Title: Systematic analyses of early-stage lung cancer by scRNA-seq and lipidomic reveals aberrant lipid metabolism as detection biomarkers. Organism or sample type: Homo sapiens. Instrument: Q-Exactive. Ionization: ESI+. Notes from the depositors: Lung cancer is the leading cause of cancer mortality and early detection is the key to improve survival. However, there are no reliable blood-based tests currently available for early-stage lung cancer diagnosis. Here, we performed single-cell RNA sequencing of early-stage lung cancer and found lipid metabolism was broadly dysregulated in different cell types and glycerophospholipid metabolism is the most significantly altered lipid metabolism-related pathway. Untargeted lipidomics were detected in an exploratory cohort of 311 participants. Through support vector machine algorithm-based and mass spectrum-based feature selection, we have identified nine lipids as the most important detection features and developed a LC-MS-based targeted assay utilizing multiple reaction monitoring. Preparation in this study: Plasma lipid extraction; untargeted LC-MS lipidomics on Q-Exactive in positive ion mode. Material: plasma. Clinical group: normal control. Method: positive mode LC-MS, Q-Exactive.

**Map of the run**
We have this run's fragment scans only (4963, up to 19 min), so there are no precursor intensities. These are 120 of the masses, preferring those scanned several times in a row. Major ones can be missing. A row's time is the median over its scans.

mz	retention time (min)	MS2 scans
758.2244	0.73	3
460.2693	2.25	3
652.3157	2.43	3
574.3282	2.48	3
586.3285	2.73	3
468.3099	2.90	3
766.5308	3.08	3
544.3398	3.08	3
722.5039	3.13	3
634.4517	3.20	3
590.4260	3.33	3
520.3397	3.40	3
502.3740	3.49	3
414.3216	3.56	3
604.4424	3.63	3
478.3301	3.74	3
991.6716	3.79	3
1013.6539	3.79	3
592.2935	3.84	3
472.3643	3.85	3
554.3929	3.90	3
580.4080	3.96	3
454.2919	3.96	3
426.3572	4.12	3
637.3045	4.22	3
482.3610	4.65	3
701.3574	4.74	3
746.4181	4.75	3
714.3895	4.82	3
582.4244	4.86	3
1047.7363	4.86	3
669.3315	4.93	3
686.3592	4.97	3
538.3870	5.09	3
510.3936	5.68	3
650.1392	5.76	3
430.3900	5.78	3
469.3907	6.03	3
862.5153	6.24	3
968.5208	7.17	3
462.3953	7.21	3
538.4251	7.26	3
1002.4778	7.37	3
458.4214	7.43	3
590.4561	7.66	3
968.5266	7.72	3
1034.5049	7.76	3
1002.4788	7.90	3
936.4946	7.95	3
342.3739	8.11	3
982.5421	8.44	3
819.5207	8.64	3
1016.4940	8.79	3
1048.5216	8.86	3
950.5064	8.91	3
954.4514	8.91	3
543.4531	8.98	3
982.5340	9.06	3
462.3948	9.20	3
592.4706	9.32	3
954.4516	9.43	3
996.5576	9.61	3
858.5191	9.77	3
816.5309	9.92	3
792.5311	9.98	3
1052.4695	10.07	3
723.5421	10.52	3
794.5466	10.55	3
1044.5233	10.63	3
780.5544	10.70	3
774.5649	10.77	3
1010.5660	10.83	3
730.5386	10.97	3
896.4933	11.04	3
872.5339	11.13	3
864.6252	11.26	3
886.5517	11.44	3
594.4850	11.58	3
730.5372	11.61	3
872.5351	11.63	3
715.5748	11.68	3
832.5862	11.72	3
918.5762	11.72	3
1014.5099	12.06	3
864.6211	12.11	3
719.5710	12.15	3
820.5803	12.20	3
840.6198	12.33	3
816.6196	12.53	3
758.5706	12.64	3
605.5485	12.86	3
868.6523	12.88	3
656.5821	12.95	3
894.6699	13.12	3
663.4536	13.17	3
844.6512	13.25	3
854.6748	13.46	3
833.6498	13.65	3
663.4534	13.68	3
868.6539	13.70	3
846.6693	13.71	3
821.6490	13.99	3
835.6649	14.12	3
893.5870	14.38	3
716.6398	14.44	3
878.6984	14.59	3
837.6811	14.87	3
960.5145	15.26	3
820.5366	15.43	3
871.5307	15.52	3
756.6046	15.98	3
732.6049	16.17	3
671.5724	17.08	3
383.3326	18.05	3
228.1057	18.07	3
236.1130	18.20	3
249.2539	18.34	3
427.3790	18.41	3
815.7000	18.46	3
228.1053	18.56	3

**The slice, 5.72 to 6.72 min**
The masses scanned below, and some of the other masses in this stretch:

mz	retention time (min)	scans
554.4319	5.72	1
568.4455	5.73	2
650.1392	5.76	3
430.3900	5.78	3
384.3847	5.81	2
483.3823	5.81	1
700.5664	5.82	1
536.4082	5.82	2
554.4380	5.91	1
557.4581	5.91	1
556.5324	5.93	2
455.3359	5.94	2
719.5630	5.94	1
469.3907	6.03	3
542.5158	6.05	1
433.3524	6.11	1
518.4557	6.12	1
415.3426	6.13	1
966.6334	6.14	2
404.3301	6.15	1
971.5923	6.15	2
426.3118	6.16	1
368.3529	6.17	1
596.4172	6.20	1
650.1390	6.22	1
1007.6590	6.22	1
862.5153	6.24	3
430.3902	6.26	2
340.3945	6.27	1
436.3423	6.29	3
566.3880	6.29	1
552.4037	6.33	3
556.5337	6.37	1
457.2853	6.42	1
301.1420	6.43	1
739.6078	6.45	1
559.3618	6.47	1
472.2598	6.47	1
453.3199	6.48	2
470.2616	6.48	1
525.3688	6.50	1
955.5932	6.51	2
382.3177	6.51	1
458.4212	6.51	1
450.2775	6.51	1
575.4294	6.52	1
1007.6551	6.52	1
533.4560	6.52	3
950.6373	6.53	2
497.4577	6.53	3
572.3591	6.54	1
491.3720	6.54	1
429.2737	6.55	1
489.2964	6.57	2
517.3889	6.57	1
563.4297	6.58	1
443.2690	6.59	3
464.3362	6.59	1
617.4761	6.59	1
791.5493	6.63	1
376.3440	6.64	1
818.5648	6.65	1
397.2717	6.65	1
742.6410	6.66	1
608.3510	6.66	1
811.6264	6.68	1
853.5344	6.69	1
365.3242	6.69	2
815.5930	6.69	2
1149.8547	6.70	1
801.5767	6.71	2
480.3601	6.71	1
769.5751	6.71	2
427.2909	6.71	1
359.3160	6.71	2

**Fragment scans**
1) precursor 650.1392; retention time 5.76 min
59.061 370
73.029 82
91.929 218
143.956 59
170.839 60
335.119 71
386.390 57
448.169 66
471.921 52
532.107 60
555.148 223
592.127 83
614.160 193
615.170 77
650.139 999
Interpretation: By mass alone: 73.029 C3H5O2+, 59.061 C2H7N2+.

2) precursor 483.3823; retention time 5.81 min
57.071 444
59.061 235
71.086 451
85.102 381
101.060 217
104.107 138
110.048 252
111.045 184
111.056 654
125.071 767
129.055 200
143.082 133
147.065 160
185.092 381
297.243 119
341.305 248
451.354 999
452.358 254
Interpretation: By mass alone: 111.056 C5H7N2O+, 104.107 C5H14NO+, 85.102 C6H13+, 71.086 C5H11+, 59.061 C2H7N2+, 57.071 C4H9+. Candidate ion formulas, none certain: C27H51N2O5+ 0.14.

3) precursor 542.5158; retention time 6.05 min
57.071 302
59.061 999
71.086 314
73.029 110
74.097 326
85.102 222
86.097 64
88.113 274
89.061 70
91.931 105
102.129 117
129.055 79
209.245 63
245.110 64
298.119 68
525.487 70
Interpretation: Ion formula probably C33H68NO4+. This spectrum alone may not be enough to confirm it.
Fragment ions: 57.071 C4H9+ | 71.086 C5H11+ | 73.029 C3H5O2+ | 74.097 C4H12N+ | 85.102 C6H13+ | 86.097 C5H12N+ | 88.113 C5H14N+ | 102.129 C6H16N+ | 129.055 C6H9O3+ | 525.487 C33H65O4+ loss of NH3

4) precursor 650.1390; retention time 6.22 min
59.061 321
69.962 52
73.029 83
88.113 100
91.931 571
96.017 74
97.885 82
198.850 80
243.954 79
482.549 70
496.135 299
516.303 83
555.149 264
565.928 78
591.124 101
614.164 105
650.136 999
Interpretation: Losses from the precursor: HCl to 614.164. By mass alone: 88.113 C5H14N+, 73.029 C3H5O2+, 59.061 C2H7N2+.

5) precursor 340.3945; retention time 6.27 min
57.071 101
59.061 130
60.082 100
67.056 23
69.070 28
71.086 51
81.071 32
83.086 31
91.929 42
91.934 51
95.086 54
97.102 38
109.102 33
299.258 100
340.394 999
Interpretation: By mass alone: 109.102 C8H13+, 97.102 C7H13+, 95.086 C7H11+, 83.086 C6H11+, 81.071 C6H9+, 71.086 C5H11+, 69.070 C5H9+, 67.056 C5H7+, 60.082 C3H10N+, 59.061 C2H7N2+, 57.071 C4H9+.

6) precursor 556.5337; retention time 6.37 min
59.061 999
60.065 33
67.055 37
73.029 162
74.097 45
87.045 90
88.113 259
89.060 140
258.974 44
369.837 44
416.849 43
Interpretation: By mass alone: 89.060 C4H9O2+, 88.113 C5H14N+, 87.045 C4H7O2+, 73.029 C3H5O2+, 59.061 C2H7N2+.

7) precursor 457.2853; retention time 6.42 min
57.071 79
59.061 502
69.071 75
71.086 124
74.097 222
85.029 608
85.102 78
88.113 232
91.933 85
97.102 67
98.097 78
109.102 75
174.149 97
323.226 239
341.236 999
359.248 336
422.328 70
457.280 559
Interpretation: By mass alone: 109.102 C8H13+, 98.097 C6H12N+, 97.102 C7H13+, 88.113 C5H14N+, 85.102 C6H13+, 85.029 C4H5O2+, 74.097 C4H12N+, 71.086 C5H11+, 69.071 C5H9+, 59.061 C2H7N2+, 57.071 C4H9+. Candidate ion formulas, none certain: C30H37N2O2+ 0.28.

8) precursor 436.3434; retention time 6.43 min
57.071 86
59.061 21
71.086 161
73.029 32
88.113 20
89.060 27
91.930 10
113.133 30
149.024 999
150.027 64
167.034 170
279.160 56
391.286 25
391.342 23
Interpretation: C26H46NO4+; most likely C26H42O4 as [M+NH4]+. No structure assigned. Class: Benzene and substituted derivatives.
Fragment ions: 57.071 C4H9+ | 71.086 C5H11+ | 149.024 C8H5O3+ | 167.034 C8H7O4+ | 279.160 C16H23O4+
Structure candidates for C26H42O4 [M+NH4]+, most likely first: Dinonyl phthalate, CCCCCCCCCOC(=O)c1ccccc1C(=O)OCCCCCCCCC 11% | Octyl decyl phthalate, CCCCCCCCCCOC(=O)c1ccccc1C(=O)OCCCCCCCC 5% | 1-O-heptyl 2-O-undecyl benzene-1,2-dicarboxylate, CCCCCCCCCCCOC(=O)c1ccccc1C(=O)OCCCCCCC 4% | bis(2-ethylheptyl) benzene-1,2-dicarboxylate, CCCCCC(CC)COC(=O)c1ccccc1C(=O)OCC(CC)CCCCC 3% | something else 77%

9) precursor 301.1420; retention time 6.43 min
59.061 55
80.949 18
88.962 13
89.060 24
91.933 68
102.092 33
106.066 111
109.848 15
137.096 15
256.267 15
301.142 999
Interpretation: By mass alone: 106.066 C7H8N+, 89.060 C4H9O2+, 59.061 C2H7N2+. Possible markers: 89.060 (polyethylene glycol unit).

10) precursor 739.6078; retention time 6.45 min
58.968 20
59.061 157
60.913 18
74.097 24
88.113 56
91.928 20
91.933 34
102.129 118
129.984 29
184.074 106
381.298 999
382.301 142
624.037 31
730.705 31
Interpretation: Ion formula probably C42H84NaO8+.
Fragment ions: 381.298 C21H42NaO4+

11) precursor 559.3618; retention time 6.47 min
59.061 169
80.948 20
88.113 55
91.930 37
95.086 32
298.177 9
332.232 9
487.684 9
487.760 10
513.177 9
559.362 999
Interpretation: By mass alone: 95.086 C7H11+, 88.113 C5H14N+, 59.061 C2H7N2+.

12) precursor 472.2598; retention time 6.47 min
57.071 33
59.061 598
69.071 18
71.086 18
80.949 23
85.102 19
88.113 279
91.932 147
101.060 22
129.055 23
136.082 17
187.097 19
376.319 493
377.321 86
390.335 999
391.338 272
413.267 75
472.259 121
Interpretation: By mass alone: 88.113 C5H14N+, 59.061 C2H7N2+.

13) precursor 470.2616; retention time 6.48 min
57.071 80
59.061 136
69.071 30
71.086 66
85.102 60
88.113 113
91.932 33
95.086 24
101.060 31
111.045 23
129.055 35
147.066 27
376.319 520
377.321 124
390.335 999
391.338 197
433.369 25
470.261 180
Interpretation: Ion formula probably C23H46BrNNaO2+.
Fragment ions: 57.071 C4H9+ | 71.086 C5H11+ | 85.102 C6H13+ | 88.113 C5H14N+ | 376.319 C22H43NNaO2+ loss of CH3Br | 390.335 C23H45NNaO2+ loss of HBr | 470.261 C23H46BrNNaO2+ precursor
Structure candidates for C23H46BrNO2 [M+Na]+, most likely first: 23-bromo-N-hydroxytricosanamide, O=C(CCCCCCCCCCCCCCCCCCCCCCBr)NO 7% | N-bromo-N-hydroxytricosanamide, CCCCCCCCCCCCCCCCCCCCCCC(=O)N(O)Br 3% | something else 90%

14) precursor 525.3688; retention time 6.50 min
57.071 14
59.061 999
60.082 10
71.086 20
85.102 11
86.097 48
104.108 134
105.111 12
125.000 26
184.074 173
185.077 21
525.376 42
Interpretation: By mass alone: 104.108 C5H14NO+, 59.061 C2H7N2+. Candidate ion formulas, none certain: C25H54N2O7P+ 0.11.

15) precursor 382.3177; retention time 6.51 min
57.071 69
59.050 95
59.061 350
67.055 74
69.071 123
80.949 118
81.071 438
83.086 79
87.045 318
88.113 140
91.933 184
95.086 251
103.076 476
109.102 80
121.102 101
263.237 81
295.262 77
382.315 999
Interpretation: By mass alone: 121.102 C9H13+, 109.102 C8H13+, 95.086 C7H11+, 88.113 C5H14N+, 87.045 C4H7O2+, 83.086 C6H11+, 81.071 C6H9+, 69.071 C5H9+, 67.055 C5H7+, 59.061 C2H7N2+, 59.050 C3H7O+, 57.071 C4H9+. Candidate ion formulas, none certain: C20H40N5O2+ 0.10.

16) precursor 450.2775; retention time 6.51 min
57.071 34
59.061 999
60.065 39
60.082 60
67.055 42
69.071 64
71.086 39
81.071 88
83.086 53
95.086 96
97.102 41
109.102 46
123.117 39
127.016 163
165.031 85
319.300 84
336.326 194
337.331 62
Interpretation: By mass alone: 95.086 C7H11+, 83.086 C6H11+, 81.071 C6H9+, 69.071 C5H9+, 60.082 C3H10N+, 59.061 C2H7N2+.

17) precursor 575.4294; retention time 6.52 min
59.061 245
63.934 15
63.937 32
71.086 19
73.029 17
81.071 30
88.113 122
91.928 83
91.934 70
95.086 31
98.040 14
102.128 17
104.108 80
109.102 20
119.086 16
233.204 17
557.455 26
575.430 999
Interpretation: By mass alone: 109.102 C8H13+, 104.108 C5H14NO+, 102.128 C6H16N+, 95.086 C7H11+, 88.113 C5H14N+, 81.071 C6H9+, 73.029 C3H5O2+, 71.086 C5H11+, 59.061 C2H7N2+. Possible markers: 104.108 (choline).

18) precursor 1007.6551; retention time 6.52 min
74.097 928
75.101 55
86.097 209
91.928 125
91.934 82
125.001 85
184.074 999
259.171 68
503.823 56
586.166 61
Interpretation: By mass alone: 86.097 C5H12N+, 74.097 C4H12N+.

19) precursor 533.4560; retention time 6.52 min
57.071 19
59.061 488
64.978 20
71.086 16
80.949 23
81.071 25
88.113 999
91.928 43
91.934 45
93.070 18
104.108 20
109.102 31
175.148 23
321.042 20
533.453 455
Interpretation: Ion formula C32H62NaO4+; adduct and structure open. Another ion of the same compound would help confirm this. Much of the strong signal is not assigned to this ion.

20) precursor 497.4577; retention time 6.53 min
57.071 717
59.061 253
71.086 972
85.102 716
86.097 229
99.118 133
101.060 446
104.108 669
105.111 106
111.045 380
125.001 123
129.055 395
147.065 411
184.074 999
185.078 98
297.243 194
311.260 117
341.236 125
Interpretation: By mass alone: 104.108 C5H14NO+, 99.118 C7H15+, 86.097 C5H12N+, 85.102 C6H13+, 71.086 C5H11+, 59.061 C2H7N2+, 57.071 C4H9+. Possible markers: 104.108 (choline).

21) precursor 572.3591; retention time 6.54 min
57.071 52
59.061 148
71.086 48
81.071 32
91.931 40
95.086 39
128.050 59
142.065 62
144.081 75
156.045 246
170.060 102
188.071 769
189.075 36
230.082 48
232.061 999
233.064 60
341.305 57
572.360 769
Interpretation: By mass alone: 128.050 C9H6N+, 59.061 C2H7N2+, 57.071 C4H9+.

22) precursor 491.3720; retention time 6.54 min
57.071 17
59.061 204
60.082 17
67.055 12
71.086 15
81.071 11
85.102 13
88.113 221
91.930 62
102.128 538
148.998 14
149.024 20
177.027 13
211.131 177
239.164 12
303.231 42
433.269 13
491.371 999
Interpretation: By mass alone: 102.128 C6H16N+, 88.113 C5H14N+, 59.061 C2H7N2+.

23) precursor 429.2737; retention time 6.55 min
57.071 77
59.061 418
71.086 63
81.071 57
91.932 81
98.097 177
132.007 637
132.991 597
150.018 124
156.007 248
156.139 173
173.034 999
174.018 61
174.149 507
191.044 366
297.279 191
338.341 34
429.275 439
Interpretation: By mass alone: 98.097 C6H12N+, 81.071 C6H9+, 71.086 C5H11+, 59.061 C2H7N2+, 57.071 C4H9+.

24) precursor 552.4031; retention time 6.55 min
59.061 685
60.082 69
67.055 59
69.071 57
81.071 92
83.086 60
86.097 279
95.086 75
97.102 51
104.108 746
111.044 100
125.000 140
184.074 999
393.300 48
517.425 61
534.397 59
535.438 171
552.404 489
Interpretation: Level 3: LPC 20:0 | C28H58NO7P | [M+H]+.
Fragment ions: 60.082 C3H10N+ | 67.055 C5H7+ | 69.071 C5H9+ | 81.071 C6H9+ | 83.086 C6H11+ | 86.097 C5H12N+ | 95.086 C7H11+ | 97.102 C7H13+ | 104.108 C5H14NO+ | 111.044 C6H7O2+ | 125.000 C2H6O4P+ | 534.397 C28H57NO6P+ loss of H2O | 552.404 C28H59NO7P+ precursor

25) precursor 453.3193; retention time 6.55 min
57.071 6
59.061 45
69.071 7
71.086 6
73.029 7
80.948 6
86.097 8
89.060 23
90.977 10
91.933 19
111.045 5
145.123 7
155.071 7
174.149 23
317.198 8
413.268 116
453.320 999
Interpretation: Ion formula probably C24H46NaO6+. A better scan would help confirm this.

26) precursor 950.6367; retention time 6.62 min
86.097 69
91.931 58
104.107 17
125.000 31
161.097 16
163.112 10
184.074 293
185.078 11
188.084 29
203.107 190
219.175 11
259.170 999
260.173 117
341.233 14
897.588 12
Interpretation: Ion formula probably C56H88NO11+.
Fragment ions: 203.107 C13H15O2+ | 259.170 C17H23O2+

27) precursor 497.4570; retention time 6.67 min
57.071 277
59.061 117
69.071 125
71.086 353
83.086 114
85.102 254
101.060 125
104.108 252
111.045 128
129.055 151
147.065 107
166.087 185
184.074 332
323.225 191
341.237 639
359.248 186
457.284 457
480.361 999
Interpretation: By mass alone: 104.108 C5H14NO+, 85.102 C6H13+, 83.086 C6H11+, 71.086 C5H11+, 69.071 C5H9+, 59.061 C2H7N2+, 57.071 C4H9+. Possible markers: 104.108 (choline).

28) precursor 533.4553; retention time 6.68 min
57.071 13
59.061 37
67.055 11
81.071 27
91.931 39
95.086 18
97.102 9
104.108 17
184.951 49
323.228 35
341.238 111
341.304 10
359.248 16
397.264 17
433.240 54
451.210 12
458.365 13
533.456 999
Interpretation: Ion formula C32H62NaO4+; adduct and structure open. Another ion of the same compound would help confirm this.

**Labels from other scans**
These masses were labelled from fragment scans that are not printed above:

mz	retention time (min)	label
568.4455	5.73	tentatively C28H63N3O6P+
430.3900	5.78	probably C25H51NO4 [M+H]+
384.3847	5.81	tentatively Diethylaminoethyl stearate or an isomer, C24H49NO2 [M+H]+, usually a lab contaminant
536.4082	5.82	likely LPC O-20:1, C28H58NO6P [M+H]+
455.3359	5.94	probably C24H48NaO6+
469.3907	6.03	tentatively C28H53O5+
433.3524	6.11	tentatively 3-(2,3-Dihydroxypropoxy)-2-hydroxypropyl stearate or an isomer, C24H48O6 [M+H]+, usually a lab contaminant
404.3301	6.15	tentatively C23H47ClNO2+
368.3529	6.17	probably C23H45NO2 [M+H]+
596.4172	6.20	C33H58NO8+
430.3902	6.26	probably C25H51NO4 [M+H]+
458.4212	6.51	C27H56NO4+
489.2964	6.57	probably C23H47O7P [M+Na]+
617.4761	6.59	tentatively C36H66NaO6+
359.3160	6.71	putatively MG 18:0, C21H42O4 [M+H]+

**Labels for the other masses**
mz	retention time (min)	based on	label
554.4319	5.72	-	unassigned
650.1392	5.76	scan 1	unassigned
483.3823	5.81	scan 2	unassigned
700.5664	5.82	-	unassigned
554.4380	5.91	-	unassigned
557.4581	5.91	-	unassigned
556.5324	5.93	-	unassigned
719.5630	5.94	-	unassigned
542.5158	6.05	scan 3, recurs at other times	tentatively C33H68NO4+ (perhaps background, or a peak's tail)
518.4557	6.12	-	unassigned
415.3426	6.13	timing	probably [M+H-H2O]+ of the molecule that gives 433.3524 (C24H48O6), usually a lab contaminant
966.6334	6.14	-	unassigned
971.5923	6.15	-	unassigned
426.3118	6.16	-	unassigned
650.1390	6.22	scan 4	unassigned
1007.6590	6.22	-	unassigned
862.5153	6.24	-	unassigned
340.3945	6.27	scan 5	unassigned
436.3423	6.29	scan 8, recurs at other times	probably C26H42O4 [M+NH4]+ (perhaps background, or a peak's tail)
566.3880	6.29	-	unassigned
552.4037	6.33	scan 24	LPC 20:0, C28H58NO7P [M+H]+
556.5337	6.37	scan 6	unassigned
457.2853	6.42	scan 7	unassigned
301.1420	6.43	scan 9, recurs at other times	unassigned (perhaps background, or a peak's tail)
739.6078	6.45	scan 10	tentatively C42H84NaO8+
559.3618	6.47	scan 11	unassigned
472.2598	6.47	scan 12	unassigned
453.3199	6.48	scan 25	tentatively C24H46NaO6+
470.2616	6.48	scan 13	tentatively C23H46BrNNaO2+
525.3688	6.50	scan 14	unassigned
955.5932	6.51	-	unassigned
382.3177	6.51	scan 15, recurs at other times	unassigned (perhaps background, or a peak's tail)
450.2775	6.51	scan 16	unassigned
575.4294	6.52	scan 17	unassigned
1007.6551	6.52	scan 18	unassigned
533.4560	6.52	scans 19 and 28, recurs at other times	probably C32H62NaO4+ (the spectrum may be mixed) (perhaps background, or a peak's tail)
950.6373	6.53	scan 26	tentatively C56H88NO11+
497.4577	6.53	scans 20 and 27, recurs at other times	unassigned (perhaps background, or a peak's tail)
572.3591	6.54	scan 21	unassigned
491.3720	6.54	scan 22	unassigned
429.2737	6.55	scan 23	unassigned
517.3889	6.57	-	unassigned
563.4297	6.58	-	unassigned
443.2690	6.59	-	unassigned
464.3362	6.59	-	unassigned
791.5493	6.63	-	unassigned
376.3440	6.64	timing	probably [M+NH4]+ of the molecule that gives 359.3160 (putatively MG 18:0)
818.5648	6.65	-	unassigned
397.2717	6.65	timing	probably [M+K]+ of the molecule that gives 359.3160 (putatively MG 18:0)
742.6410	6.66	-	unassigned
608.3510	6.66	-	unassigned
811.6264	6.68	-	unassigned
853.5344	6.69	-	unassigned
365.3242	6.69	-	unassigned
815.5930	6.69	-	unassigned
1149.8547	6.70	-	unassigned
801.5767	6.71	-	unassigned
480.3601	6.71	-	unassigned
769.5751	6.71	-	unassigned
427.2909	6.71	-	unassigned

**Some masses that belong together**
- At 6.11 min, 2 masses probably come from one molecule, tentatively 3-(2,3-Dihydroxypropoxy)-2-hydroxypropyl stearate or an isomer (C24H48O6), usually a lab contaminant: 433.3524 [M+H]+ and 415.3426 [M+H-H2O]+.
- At 6.71 min, 3 masses probably come from one molecule, putatively MG 18:0 (C21H42O4): 359.3160 [M+H]+, 376.3440 [M+NH4]+ and 397.2717 [M+K]+.